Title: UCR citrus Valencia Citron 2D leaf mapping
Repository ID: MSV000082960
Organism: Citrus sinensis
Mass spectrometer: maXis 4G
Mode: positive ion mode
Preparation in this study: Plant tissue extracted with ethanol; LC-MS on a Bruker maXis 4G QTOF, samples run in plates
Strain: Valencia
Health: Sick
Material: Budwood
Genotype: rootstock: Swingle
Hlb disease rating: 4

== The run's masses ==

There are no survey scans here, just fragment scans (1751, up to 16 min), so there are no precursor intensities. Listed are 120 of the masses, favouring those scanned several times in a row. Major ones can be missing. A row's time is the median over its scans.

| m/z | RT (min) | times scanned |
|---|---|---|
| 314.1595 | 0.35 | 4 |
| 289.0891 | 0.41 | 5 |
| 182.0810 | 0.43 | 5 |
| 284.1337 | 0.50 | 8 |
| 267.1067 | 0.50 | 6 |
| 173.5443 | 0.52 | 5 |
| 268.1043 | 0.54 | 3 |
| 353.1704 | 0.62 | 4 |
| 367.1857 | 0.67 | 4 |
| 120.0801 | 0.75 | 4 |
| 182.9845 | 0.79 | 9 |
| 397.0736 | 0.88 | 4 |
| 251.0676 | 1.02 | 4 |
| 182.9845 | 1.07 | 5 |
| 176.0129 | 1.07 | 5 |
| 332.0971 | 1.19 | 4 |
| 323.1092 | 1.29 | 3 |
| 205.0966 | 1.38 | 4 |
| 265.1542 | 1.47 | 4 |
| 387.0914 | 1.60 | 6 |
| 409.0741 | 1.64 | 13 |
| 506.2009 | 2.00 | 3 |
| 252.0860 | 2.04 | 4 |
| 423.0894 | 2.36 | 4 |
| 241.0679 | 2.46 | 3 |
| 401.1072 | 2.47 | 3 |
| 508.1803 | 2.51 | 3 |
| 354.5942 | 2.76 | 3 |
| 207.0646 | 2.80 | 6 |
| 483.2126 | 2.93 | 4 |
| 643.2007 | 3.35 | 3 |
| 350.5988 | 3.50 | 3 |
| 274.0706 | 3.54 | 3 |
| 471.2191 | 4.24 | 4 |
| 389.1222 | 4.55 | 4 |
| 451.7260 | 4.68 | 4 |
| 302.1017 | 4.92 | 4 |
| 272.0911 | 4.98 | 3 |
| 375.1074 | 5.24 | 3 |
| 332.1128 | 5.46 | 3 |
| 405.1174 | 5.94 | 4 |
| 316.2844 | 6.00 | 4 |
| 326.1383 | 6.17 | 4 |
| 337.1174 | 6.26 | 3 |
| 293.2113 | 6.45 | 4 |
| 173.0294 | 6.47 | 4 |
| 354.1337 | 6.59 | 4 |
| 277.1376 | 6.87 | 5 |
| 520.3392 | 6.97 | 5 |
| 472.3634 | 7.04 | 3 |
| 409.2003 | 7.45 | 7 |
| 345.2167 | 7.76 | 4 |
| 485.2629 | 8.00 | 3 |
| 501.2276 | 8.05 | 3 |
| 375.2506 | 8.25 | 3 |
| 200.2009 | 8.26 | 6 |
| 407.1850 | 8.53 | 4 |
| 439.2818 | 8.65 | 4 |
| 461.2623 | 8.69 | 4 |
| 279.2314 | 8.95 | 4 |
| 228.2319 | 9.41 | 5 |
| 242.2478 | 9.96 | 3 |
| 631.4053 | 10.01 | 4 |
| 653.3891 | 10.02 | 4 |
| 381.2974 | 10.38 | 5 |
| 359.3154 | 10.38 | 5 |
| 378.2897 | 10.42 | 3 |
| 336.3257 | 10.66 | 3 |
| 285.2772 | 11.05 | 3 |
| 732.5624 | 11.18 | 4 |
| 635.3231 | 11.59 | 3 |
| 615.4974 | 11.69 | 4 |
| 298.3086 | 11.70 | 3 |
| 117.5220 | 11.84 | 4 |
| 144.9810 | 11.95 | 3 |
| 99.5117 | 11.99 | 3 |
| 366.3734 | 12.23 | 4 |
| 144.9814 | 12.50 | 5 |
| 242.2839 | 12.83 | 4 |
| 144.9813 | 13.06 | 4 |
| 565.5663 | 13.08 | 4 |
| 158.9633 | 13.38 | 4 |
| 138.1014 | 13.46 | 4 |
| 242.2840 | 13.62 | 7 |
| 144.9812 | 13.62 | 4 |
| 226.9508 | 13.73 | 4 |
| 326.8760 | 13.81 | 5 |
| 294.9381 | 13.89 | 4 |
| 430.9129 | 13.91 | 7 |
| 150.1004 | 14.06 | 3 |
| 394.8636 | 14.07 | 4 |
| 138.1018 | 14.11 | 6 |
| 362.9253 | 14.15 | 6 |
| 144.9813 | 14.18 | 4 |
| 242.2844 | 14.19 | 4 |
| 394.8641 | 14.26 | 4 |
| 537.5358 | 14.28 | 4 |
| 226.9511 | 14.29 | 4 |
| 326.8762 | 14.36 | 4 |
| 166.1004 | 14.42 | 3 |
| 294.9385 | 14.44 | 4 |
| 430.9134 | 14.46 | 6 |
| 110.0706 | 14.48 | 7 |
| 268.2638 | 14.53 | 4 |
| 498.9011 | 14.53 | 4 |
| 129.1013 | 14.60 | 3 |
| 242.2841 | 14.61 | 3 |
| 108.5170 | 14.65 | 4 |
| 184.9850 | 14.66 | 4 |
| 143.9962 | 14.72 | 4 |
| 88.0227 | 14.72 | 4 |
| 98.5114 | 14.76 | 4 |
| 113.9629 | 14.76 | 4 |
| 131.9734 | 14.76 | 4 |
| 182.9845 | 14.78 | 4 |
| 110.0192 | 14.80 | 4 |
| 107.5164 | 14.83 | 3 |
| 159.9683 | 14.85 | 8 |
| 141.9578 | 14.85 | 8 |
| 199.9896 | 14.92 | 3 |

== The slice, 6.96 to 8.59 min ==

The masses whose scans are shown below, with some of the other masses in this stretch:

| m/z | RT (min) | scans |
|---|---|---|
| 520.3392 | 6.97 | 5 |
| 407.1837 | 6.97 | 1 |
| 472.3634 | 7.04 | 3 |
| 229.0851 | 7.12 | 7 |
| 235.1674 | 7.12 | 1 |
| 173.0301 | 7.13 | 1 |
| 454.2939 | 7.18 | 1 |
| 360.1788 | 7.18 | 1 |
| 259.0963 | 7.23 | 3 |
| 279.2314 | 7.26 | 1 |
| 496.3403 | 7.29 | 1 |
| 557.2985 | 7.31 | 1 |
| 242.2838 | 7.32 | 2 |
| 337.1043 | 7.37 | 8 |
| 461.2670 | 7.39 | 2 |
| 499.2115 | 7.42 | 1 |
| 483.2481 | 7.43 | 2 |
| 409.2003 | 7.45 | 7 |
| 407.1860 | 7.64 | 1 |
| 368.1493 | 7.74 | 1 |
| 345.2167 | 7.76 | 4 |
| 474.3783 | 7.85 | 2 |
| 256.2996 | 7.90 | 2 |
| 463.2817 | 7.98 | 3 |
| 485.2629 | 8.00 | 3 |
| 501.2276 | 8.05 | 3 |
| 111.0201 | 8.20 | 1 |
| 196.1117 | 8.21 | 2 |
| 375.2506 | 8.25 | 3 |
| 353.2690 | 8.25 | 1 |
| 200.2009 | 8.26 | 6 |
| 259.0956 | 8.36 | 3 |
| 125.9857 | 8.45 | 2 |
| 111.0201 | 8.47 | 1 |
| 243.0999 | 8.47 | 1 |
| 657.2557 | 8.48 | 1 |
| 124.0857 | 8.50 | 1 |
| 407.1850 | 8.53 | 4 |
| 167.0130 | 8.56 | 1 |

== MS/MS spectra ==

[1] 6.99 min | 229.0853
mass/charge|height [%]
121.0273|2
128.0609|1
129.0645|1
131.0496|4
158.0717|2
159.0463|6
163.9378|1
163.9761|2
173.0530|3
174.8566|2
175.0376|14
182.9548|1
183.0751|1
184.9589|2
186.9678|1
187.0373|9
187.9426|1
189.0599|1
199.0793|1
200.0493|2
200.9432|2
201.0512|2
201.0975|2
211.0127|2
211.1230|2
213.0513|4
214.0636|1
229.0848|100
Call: Composition C14H13O3+; not identified further.

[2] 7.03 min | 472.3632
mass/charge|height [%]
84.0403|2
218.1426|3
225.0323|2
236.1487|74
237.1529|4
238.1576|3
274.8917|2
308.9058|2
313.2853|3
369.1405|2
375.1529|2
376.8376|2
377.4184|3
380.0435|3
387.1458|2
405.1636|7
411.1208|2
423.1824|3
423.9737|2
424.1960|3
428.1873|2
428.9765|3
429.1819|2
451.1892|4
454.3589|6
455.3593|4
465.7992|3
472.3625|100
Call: Ion formula probably C26H50NO6+. Confidence 0.63.
Annotated peaks:
  m/z 472.3625 C26H50NO6+ (precursor)
  m/z 238.1576 C17H20N+
  m/z 236.1487 C10H22NO5+

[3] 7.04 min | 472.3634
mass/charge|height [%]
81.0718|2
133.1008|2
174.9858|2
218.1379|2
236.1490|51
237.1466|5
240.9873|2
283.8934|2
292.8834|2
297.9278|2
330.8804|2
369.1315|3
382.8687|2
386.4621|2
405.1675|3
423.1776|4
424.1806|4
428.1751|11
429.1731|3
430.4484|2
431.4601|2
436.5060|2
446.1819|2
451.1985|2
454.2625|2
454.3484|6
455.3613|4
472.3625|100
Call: Ion formula probably C26H50NO6+. Confidence 0.78.
Annotated peaks:
  m/z 472.3625 C26H50NO6+ (precursor)
  m/z 454.3484 C26H48NO5+ (H2O lost)
  m/z 237.1466 C14H21O3+
  m/z 236.1490 C10H22NO5+
  m/z 218.1379 C10H20NO4+

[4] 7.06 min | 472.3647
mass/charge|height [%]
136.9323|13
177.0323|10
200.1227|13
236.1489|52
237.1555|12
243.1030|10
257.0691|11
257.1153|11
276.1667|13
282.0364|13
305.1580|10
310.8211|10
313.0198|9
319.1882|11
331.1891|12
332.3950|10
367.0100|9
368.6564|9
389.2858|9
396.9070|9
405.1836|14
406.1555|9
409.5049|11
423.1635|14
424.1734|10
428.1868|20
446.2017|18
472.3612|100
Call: Ion formula probably C26H50NO6+. This scan alone may not settle the call.

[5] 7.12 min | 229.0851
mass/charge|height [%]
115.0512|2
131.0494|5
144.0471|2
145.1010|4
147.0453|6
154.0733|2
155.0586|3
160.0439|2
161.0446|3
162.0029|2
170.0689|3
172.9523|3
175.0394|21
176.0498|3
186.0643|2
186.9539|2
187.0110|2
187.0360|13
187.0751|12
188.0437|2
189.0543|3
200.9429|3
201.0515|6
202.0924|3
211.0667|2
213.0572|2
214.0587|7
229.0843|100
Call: Ion C14H13O3+, likely [M+H]+ of C14H12O3; structure open.

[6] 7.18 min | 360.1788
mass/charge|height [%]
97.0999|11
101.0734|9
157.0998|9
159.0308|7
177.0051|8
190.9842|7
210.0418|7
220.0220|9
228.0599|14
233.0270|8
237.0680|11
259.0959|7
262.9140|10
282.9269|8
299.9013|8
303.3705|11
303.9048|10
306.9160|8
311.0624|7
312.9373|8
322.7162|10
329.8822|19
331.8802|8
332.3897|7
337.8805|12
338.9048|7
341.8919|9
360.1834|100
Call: Losses from the precursor: C8H13NO5 to 157.0998. By mass alone: 97.0999 C7H13+.

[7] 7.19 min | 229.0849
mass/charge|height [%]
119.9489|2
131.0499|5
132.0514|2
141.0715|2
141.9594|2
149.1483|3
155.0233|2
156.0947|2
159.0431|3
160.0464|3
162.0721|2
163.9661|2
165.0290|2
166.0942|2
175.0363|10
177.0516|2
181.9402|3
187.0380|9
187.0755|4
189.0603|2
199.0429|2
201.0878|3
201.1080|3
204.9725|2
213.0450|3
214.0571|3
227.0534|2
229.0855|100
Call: Ion formula probably C14H13O3+.

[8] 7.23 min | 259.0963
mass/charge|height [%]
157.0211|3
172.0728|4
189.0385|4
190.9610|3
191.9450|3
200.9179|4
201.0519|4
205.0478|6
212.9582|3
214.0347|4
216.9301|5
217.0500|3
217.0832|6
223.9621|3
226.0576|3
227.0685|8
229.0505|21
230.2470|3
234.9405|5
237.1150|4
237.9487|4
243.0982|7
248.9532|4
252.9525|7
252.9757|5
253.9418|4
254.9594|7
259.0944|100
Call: Ion formula probably C15H15O4+.

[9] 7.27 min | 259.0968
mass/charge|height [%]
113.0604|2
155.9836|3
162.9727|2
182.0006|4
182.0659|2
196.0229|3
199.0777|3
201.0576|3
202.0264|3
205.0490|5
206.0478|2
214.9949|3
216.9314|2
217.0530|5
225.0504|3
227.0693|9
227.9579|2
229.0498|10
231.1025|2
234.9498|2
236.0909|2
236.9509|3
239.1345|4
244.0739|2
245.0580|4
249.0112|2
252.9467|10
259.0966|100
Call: Ion formula probably C15H15O4+.

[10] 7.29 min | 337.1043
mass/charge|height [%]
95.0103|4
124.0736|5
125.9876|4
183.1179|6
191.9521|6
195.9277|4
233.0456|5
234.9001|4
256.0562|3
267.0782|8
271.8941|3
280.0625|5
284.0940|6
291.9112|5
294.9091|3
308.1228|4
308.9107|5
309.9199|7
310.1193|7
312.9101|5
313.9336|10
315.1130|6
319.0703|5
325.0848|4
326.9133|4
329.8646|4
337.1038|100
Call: Ion formula probably C18H18NaO5+. Another ion of the same compound would help confirm this.

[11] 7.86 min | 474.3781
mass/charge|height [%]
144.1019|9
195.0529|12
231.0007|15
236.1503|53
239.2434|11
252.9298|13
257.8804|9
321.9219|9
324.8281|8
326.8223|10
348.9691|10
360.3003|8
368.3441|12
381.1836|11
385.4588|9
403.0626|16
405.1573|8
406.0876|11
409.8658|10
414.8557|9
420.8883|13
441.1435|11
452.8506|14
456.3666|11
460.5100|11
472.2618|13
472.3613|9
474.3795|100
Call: Level 3: LDGTS 16:0 | C26H51NO6 | [M+H]+. The spectrum gives chain length, not branching or attachment site.
Annotated peaks:
  m/z 474.3795 C26H52NO6+ (precursor)
  m/z 456.3666 C26H50NO5+ (H2O lost)
  m/z 236.1503 C10H22NO5+
  m/z 144.1019 C7H14NO2+

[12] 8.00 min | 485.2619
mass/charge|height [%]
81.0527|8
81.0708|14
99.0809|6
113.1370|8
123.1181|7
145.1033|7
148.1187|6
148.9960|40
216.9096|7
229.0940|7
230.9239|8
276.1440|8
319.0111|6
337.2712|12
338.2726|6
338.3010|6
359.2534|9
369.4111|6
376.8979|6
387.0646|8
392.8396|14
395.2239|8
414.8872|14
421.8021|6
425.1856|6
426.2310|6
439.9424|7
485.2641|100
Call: Ion formula probably C23H43NaO7P+. This scan alone may not settle the call.

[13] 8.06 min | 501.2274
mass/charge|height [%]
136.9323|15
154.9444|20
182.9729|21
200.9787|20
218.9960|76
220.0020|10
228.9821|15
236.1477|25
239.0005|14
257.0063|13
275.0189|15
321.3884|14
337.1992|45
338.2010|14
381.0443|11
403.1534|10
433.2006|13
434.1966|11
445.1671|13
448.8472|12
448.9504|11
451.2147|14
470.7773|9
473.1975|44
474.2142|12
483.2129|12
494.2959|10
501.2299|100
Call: Losses from the precursor: HCN to 474.2142, C2H4 to 473.1975, C4H8 to 445.1671.

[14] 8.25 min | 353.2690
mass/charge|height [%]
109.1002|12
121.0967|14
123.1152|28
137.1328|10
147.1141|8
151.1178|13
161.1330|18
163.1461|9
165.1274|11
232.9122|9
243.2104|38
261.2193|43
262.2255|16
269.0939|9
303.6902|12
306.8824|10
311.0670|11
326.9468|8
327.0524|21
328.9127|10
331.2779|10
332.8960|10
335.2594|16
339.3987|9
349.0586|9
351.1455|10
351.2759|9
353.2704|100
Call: A weak lead: MG 18:3, C21H36O4, [M+H]+.

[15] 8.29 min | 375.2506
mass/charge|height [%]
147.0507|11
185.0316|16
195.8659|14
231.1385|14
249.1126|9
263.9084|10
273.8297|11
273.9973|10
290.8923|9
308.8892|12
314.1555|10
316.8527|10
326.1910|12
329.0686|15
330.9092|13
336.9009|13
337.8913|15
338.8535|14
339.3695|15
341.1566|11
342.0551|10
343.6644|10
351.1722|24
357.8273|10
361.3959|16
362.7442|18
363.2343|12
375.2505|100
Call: Elutes with scan 14, and the two masses fit one molecule, C21H36O4, as [M+H]+ there and [M+Na]+ here. That would make the ion C21H36NaO4+.

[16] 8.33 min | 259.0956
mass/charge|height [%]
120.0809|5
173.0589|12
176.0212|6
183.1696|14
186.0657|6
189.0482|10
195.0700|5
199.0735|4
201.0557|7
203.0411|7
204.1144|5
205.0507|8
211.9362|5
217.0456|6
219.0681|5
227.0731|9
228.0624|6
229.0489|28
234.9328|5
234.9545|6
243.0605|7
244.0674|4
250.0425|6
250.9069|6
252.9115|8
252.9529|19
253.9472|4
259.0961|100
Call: Losses from the precursor: C2H4O2 to 199.0735. By mass alone: 120.0809 C8H10N+.

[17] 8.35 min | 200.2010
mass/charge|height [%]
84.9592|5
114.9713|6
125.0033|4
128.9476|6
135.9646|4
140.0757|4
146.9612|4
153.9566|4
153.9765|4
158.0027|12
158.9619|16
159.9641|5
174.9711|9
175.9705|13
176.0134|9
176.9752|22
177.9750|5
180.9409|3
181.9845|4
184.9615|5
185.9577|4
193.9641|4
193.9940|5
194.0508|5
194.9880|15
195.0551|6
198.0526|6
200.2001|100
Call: Ion formula probably C12H26NO+.

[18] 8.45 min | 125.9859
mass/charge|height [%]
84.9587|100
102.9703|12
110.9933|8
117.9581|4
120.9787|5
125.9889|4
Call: Likely calcium adduct ion: CaC3H4NO2+. Confidence 0.89.

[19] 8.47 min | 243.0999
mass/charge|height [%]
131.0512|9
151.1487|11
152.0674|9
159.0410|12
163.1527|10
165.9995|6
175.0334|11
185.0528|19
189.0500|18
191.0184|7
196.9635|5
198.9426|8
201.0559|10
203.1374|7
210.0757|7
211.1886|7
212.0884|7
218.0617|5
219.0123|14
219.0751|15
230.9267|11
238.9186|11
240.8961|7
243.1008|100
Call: Composition C15H15O3+; not identified further. This scan alone may not settle the call.

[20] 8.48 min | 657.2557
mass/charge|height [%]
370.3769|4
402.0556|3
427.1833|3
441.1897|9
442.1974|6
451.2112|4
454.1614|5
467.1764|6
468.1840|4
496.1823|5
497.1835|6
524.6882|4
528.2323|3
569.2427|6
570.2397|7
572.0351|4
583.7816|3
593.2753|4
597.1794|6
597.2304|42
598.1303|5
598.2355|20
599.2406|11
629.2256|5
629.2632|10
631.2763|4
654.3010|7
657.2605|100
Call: Ion formula probably C35H37N4O9+. Another ion of the same compound would help confirm this. Confidence 0.57.
Annotated peaks:
  m/z 657.2605 C35H37N4O9+ (precursor)
  m/z 629.2632 C34H37N4O8+ (CO lost)
  m/z 629.2256 C33H33N4O9+ (C2H4 lost)
  m/z 599.2406 C34H35N2O8+ (CH2N2O lost)
  m/z 597.2304 C33H33N4O7+ (C2H4O2 lost)
  m/z 569.2427 C32H33N4O6+ (C3H4O3 lost)
  m/z 402.0556 C17H12N3O9+

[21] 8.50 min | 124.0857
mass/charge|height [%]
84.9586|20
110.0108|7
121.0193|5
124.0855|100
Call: Composition C6H10N3+; not identified further. This scan alone may not settle the call.

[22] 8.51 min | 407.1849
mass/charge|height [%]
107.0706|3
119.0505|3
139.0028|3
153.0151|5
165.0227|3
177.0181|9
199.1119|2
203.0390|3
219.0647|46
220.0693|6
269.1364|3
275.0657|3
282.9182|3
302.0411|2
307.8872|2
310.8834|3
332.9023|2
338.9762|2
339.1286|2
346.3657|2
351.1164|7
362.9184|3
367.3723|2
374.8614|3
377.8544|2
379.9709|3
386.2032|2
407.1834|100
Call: Ion C25H27O5+, likely [M+H]+ of C25H26O5; structure open. This scan alone may not settle the call. Confidence 0.90.
Ranked candidates for C25H26O5 [M+H]+:
  0.07 CC(C)=CCc1cccc(C2CC(=O)c3c(O)cc4c(c3O2)C=CC(C)(C)O4)c1O
  0.05 CC(C)=CCc1cc(C2CC(=O)c3c(O)cc4c(c3O2)C=CC(C)(C)O4)ccc1O
  0.88 other
Annotated peaks:
  m/z 407.1834 C25H27O5+ (precursor)
  m/z 269.1364 C14H21O5+ (C11H6 lost)
  m/z 219.0647 C12H11O4+ (C13H16O lost)
  m/z 199.1119 C14H15O+
  m/z 177.0181 C9H5O4+
  m/z 119.0505 C8H7O+
  m/z 107.0706 C4H11O3+

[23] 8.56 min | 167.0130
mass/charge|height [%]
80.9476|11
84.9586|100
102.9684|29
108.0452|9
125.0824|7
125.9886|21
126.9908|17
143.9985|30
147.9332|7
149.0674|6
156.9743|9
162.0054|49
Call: Reads as inorganic or metal-containing ion. Confidence 0.80.

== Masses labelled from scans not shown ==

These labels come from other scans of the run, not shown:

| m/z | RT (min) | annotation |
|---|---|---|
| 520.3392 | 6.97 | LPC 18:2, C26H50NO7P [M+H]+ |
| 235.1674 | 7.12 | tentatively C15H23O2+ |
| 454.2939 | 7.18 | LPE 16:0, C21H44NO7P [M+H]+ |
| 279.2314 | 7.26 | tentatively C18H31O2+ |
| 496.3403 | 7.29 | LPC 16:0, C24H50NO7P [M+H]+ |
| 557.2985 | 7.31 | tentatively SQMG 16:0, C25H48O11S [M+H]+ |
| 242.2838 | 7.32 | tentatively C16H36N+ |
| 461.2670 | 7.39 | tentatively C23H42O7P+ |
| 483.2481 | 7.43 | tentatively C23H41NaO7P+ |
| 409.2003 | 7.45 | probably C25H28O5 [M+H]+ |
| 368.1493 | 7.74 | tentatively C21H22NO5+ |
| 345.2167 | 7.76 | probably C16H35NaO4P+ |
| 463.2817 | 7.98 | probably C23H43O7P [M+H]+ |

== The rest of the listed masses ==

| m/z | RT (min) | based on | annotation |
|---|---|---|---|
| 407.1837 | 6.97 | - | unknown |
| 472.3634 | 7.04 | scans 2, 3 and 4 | tentatively C26H50NO6+ |
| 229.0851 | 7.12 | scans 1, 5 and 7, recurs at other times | probably C14H12O3 [M+H]+ (perhaps background, or a peak's tail) |
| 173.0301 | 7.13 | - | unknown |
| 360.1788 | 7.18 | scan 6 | unknown |
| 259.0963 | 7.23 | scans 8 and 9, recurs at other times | tentatively C15H15O4+ (perhaps background, or a peak's tail) |
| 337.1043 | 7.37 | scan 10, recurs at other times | tentatively C18H18NaO5+ (perhaps background, or a peak's tail) |
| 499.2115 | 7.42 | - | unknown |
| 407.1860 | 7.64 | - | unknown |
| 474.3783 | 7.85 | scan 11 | LDGTS 16:0, C26H51NO6 [M+H]+ |
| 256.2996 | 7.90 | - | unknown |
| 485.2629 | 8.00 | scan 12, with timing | probably [M+Na]+ of the molecule that gives 463.2817 (C23H43O7P) |
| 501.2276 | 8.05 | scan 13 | unknown |
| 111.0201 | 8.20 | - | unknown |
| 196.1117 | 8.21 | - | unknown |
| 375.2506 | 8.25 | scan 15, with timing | probably [M+Na]+ of the molecule that gives 353.2690 (tentatively MG 18:3) |
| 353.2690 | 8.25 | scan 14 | tentatively MG 18:3, C21H36O4 [M+H]+ |
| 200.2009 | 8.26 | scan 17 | tentatively C12H26NO+ |
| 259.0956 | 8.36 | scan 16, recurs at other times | unknown (perhaps background, or a peak's tail) |
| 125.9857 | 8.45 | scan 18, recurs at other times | probably a calcium adduct ion (perhaps background, or a peak's tail) |
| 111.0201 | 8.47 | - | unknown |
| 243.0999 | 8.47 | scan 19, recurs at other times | probably C15H15O3+ (perhaps background, or a peak's tail) |
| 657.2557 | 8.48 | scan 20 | tentatively C35H37N4O9+ |
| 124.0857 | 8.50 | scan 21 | probably C6H10N3+ |
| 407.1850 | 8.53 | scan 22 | probably C25H26O5 [M+H]+ |
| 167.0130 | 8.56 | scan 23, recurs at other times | probably an inorganic or metal-containing ion (perhaps background, or a peak's tail) |

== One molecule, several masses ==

- At 7.98 min, 2 masses probably come from one molecule, C23H43O7P: 463.2817 [M+H]+ and 485.2629 [M+Na]+.
- At 8.25 min, 2 masses probably come from one molecule, tentatively MG 18:3 (C21H36O4): 353.2690 [M+H]+ and 375.2506 [M+Na]+.